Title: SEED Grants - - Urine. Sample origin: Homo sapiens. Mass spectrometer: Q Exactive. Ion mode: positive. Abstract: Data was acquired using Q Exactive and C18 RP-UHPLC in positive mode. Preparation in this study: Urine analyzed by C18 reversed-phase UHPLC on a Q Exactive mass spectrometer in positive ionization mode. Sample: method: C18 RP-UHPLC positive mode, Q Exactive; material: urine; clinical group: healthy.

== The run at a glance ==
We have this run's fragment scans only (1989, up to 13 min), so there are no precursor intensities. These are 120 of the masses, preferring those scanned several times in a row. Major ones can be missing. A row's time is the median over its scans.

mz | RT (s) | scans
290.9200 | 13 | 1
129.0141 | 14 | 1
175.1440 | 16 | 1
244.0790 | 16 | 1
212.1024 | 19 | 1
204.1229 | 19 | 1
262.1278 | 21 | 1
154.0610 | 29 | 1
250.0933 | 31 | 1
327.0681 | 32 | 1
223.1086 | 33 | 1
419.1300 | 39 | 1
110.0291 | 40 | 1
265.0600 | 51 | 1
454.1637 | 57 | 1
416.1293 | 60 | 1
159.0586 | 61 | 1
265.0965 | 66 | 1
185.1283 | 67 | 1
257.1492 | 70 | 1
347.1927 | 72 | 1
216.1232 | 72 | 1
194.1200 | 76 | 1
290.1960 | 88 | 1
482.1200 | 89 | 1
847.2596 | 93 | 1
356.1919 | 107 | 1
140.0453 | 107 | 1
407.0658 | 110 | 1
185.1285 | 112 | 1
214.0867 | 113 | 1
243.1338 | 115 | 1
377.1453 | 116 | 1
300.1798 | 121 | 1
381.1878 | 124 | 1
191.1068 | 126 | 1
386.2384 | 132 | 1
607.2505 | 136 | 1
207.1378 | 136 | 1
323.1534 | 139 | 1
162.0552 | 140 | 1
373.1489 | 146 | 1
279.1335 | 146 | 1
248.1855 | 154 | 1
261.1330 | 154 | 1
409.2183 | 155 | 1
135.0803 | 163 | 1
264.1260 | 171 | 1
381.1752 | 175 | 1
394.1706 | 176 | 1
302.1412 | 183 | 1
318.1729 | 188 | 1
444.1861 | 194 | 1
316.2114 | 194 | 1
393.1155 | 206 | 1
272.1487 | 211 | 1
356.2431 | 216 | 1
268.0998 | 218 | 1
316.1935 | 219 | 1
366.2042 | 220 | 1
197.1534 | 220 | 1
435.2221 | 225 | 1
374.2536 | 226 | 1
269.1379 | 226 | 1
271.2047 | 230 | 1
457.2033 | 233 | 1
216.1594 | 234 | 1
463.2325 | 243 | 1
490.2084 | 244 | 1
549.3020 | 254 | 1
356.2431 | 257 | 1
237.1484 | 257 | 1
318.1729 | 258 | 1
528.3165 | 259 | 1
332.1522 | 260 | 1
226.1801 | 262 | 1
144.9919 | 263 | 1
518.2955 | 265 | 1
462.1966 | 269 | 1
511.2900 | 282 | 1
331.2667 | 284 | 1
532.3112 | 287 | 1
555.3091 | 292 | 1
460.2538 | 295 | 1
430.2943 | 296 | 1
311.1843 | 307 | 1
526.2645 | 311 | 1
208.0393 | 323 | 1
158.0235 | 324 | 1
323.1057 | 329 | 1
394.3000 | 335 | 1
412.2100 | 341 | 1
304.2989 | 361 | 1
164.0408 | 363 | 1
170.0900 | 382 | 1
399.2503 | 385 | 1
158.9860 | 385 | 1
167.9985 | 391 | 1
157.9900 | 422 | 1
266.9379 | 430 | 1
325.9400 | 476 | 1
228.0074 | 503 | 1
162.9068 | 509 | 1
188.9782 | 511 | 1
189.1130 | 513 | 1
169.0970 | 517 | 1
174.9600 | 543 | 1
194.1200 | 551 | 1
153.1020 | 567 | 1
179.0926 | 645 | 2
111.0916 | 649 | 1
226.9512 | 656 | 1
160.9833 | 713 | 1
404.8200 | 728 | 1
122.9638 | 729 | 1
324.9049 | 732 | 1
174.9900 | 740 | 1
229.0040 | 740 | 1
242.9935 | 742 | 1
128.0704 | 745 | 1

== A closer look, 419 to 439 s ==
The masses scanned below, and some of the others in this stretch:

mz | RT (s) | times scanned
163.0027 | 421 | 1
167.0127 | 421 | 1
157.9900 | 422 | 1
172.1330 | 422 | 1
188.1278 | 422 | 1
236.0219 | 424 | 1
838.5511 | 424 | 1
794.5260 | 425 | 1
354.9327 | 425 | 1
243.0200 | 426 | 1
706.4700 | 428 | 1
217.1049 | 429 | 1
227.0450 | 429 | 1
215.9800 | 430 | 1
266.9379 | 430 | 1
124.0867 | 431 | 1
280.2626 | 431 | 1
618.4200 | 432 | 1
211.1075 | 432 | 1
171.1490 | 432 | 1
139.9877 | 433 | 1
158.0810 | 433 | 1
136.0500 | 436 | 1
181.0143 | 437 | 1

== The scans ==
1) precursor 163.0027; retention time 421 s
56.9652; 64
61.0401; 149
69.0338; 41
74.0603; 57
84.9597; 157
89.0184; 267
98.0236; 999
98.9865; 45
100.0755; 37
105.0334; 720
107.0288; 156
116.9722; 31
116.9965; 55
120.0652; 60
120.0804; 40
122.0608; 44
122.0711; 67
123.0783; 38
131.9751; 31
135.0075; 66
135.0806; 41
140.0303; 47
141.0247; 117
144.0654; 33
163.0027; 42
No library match. No formula scored well. Fragments with one fitting formula: 98.0236 C4H4NO2+.

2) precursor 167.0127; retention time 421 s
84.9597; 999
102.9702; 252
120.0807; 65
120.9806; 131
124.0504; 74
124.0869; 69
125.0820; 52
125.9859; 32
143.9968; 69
Likely inorganic or metal-containing ion. This scan alone may not settle the call. Estimated probability 0.78.

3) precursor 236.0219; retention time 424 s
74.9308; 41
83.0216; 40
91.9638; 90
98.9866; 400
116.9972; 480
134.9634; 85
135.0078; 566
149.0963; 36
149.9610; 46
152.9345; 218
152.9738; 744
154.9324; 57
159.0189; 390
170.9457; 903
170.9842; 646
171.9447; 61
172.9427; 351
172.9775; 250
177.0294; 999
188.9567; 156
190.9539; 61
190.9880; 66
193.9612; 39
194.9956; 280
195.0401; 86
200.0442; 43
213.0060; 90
Likely inorganic or metal-containing ion. Estimated probability 0.80.

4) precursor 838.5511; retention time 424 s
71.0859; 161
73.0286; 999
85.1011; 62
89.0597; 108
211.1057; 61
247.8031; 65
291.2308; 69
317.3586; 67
Likely formula C42H76O15 ([M+NH4]+, ion C42H80NO15+). Estimated probability 0.83.
Chance of each structure for C42H76O15 [M+NH4]+:
CCCCCCCCCc1ccc(OCCOCCOCCOCCOCCOCCOCCOCCOCCOCCOCCOCCOCCC(=O)O)cc1: 0.20
CCCCCCCCCc1ccc(OCCOCCOCCOCCOCCOCCOCCOCCOCCOCCOCCOCCOCCOC=O)cc1 (in silico): 0.13
CCCCCCCCCc1ccc(OCCOCCOCCOCCOCCOCCOCCOCCOCCOCCOCCOCCOCC(=O)OC)cc1: 0.05
not listed: 0.62
Peak assignments:
71.0859: C5H11+
73.0286: C3H5O2+
85.1011: C6H13+
89.0597: C4H9O2+
291.2308: C19H31O2+

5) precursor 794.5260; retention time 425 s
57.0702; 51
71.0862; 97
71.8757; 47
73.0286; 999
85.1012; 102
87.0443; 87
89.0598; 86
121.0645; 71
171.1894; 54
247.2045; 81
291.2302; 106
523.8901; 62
Likely formula C40H72O14 ([M+NH4]+, ion C40H76NO14+). Estimated probability 0.81.
Chance of each structure for C40H72O14 [M+NH4]+:
CCCCCCCCCc1ccc(OCCOCCOCCOCCOCCOCCOCCOCCOCCOCCOCCOCC(=O)OC)cc1: 0.12
CCCCCCCCCc1ccc(OCCOCCOCCOCCOCCOCCOCCOCCOCCOCCOCCOCCC(=O)O)cc1: 0.10
CCCCCCCCCc1ccc(OCCOCCOCCOCCOCCOCCOCCOCCOCCOCCOCCOCCOC=O)cc1 (in silico): 0.06
not listed: 0.72
Peak assignments:
57.0702: C4H9+
71.0862: C5H11+
73.0286: C3H5O2+
85.1012: C6H13+
87.0443: C4H7O2+
89.0598: C4H9O2+
121.0645: C8H9O+
247.2045: C17H27O+

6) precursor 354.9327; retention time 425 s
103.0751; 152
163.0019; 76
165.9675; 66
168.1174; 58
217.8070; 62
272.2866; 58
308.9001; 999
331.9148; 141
Likely inorganic or metal-containing ion. Estimated probability 0.80.

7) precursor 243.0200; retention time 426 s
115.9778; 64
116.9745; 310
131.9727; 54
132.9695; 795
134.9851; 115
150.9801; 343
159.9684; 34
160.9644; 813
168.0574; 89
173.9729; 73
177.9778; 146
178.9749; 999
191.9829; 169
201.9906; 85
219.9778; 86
Likely inorganic or metal-containing ion. Estimated probability 0.80.

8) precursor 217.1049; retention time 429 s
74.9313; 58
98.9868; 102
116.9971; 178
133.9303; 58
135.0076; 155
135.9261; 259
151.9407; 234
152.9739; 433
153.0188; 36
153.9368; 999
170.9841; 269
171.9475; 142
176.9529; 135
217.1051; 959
Likely inorganic or metal-containing ion. Estimated probability 0.80.

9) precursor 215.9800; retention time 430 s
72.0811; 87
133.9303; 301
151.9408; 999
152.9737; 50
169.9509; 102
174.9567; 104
Likely inorganic or metal-containing ion. Estimated probability 0.80.

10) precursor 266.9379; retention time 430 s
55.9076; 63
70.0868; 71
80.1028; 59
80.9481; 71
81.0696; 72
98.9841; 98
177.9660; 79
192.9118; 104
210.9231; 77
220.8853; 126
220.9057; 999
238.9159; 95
Likely inorganic or metal-containing ion. This scan alone may not settle the call. Estimated probability 0.74.

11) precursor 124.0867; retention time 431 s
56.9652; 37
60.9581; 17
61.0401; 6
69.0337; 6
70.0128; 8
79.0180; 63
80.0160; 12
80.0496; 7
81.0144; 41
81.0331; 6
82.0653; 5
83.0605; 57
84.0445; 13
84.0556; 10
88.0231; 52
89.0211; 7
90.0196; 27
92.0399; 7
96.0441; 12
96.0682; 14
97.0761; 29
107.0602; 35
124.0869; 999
Composition C6H10N3+; not identified further.

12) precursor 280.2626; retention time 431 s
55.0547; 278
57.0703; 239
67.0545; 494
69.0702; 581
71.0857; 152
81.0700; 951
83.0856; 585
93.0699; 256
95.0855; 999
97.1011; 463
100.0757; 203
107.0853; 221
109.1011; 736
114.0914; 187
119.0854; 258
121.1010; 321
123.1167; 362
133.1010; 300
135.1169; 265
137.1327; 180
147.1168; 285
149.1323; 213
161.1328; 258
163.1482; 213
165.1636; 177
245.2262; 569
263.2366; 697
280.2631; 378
A weak lead: FA 18:2 amide, C18H33NO, [M+H]+. Estimated probability 0.52.
Peak assignments:
55.0547: C4H7+
57.0703: C4H9+
67.0545: C5H7+
69.0702: C5H9+
71.0857: C5H11+
81.0700: C6H9+
83.0856: C6H11+
93.0699: C7H9+
95.0855: C7H11+
97.1011: C7H13+
100.0757: C5H10NO+
107.0853: C8H11+
109.1011: C8H13+
114.0914: C6H12NO+
119.0854: C9H11+
121.1010: C9H13+
123.1167: C9H15+
133.1010: C10H13+
135.1169: C10H15+
137.1327: C10H17+
147.1168: C11H15+
149.1323: C11H17+
163.1482: C12H19+
165.1636: C12H21+
245.2262: C18H29+
263.2366: C18H31O+
280.2631: C18H34NO+ (precursor)

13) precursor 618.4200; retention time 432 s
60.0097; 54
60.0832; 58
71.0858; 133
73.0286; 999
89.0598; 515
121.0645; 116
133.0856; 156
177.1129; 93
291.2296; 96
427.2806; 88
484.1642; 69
Likely formula C32H56O10 ([M+NH4]+, ion C32H60NO10+). Estimated probability 0.85.
Chance of each structure for C32H56O10 [M+NH4]+:
CCCCCCCCCc1ccc(OCCOCCOCCOCCOCCOCCOCCOCCOC=O)cc1 (in silico): 0.16
CCCCCCCCCc1ccc(OCCOCCOCCOCCOCCOCCOCCOCCC(=O)O)cc1: 0.12
CCCCCCCCCc1ccc(OCCOCCOCCOCCOCCOCCOCCOCC(=O)OC)cc1: 0.05
not listed: 0.67
Peak assignments:
71.0858: C5H11+
73.0286: C3H5O2+
89.0598: C4H9O2+
121.0645: C8H9O+
133.0856: C6H13O3+
177.1129: C8H17O4+

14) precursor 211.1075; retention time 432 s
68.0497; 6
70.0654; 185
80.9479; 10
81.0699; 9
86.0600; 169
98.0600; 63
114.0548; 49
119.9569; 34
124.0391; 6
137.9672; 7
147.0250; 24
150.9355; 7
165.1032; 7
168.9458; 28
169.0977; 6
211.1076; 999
[M+H]+ of C10H14N2O3; a weak lead is Cyclic-Pro-hyp, O=C1C2CC(O)CN2C(=O)C2CCCN12 or something close to it. Estimated probability 0.60.
Peak assignments:
70.0654: C4H8N+
81.0699: C6H9+
86.0600: C4H8NO+
98.0600: C5H8NO+
114.0548: C5H8NO2+
211.1076: C10H15N2O3+ (precursor)

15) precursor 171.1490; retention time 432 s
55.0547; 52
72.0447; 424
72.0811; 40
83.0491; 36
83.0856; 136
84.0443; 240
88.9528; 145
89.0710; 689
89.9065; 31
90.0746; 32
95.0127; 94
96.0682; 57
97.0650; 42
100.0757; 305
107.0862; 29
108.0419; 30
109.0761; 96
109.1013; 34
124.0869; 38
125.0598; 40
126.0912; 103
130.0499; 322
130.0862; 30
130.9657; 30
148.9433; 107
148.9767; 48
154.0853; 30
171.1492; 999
[M+H]+ of C9H18N2O; a weak lead is 3-Cyclohexyl-1,1-dimethylurea, CN(C)C(=O)NC1CCCCC1 or something close to it. Estimated probability 0.55.
Chance of each structure for C9H18N2O [M+H]+:
3-Cyclohexyl-1,1-dimethylurea, CN(C)C(=O)NC1CCCCC1: 0.43
not listed: 0.57
Peak assignments:
55.0547: C4H7+
72.0447: C3H6NO+
72.0811: C4H10N+
83.0491: C5H7O+
83.0856: C6H11+
84.0443: C4H6NO+
89.0710: C3H9N2O+
97.0650: C6H9O+
100.0757: C5H10NO+
107.0862: C8H11+
109.0761: C6H9N2+
109.1013: C8H13+
126.0912: C7H12NO+
171.1492: C9H19N2O+ (precursor)

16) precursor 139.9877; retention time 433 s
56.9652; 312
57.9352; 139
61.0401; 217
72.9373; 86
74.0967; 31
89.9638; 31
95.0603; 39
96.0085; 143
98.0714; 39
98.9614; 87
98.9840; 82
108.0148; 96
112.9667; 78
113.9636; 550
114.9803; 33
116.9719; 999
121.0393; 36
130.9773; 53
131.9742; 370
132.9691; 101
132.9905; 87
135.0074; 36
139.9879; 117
Likely inorganic or metal-containing ion. Estimated probability 0.80.

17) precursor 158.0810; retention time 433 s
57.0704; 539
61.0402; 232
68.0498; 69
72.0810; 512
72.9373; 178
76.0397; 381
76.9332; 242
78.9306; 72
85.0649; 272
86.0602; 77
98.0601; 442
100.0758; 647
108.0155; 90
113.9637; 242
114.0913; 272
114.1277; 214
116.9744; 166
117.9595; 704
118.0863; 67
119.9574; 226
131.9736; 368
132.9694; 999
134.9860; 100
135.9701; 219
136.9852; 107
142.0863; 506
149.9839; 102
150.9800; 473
Likely formula C7H11NO3 ([M+H]+, ion C7H12NO3+). Some main peaks are unassigned, so the spectrum may be mixed.

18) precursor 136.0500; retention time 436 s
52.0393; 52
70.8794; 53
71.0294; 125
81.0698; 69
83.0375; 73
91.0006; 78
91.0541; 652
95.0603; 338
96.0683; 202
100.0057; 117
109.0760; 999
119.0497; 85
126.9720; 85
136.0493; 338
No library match. No formula scored well. Fragments with one fitting formula: 91.0541 C7H7+, 81.0698 C6H9+. Commonly read as 91.0541 (benzyl or tropylium), though other structures fit.

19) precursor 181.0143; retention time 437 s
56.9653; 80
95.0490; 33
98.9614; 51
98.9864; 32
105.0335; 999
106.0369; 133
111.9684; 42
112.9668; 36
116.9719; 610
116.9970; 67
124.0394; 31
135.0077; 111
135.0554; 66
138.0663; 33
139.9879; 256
Likely inorganic or metal-containing ion. This scan alone may not settle the call. Estimated probability 0.78.

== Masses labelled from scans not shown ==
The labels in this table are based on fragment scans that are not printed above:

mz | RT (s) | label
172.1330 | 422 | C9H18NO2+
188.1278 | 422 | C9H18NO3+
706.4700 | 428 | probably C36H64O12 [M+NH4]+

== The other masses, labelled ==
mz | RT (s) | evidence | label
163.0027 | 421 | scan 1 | unassigned
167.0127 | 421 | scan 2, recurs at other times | probably an inorganic or metal-containing ion (perhaps background, or a peak's tail)
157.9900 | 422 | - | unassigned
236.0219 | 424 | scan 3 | probably an inorganic or metal-containing ion
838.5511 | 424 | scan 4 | probably C42H76O15 [M+NH4]+
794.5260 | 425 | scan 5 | probably C40H72O14 [M+NH4]+
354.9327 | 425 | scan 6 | probably an inorganic or metal-containing ion
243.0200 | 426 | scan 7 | probably an inorganic or metal-containing ion
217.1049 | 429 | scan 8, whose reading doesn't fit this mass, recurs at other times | unassigned (perhaps background, or a peak's tail)
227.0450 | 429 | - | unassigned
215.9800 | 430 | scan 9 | probably an inorganic or metal-containing ion
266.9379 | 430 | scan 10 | probably an inorganic or metal-containing ion
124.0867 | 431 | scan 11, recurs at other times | probably C6H10N3+ (perhaps background, or a peak's tail)
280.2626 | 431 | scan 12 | tentatively FA 18:2 amide, C18H33NO [M+H]+
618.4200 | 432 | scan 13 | probably C32H56O10 [M+NH4]+
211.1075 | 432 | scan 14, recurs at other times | tentatively Cyclic-Pro-hyp or an isomer, C10H14N2O3 [M+H]+ (perhaps background, or a peak's tail)
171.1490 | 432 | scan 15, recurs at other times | tentatively 3-Cyclohexyl-1,1-dimethylurea or an isomer, C9H18N2O [M+H]+ (perhaps background, or a peak's tail)
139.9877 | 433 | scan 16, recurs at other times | probably an inorganic or metal-containing ion (perhaps background, or a peak's tail)
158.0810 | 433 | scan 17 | probably C7H11NO3 [M+H]+ (the spectrum may be mixed)
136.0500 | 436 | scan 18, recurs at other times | unassigned (perhaps background, or a peak's tail)
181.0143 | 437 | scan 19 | probably an inorganic or metal-containing ion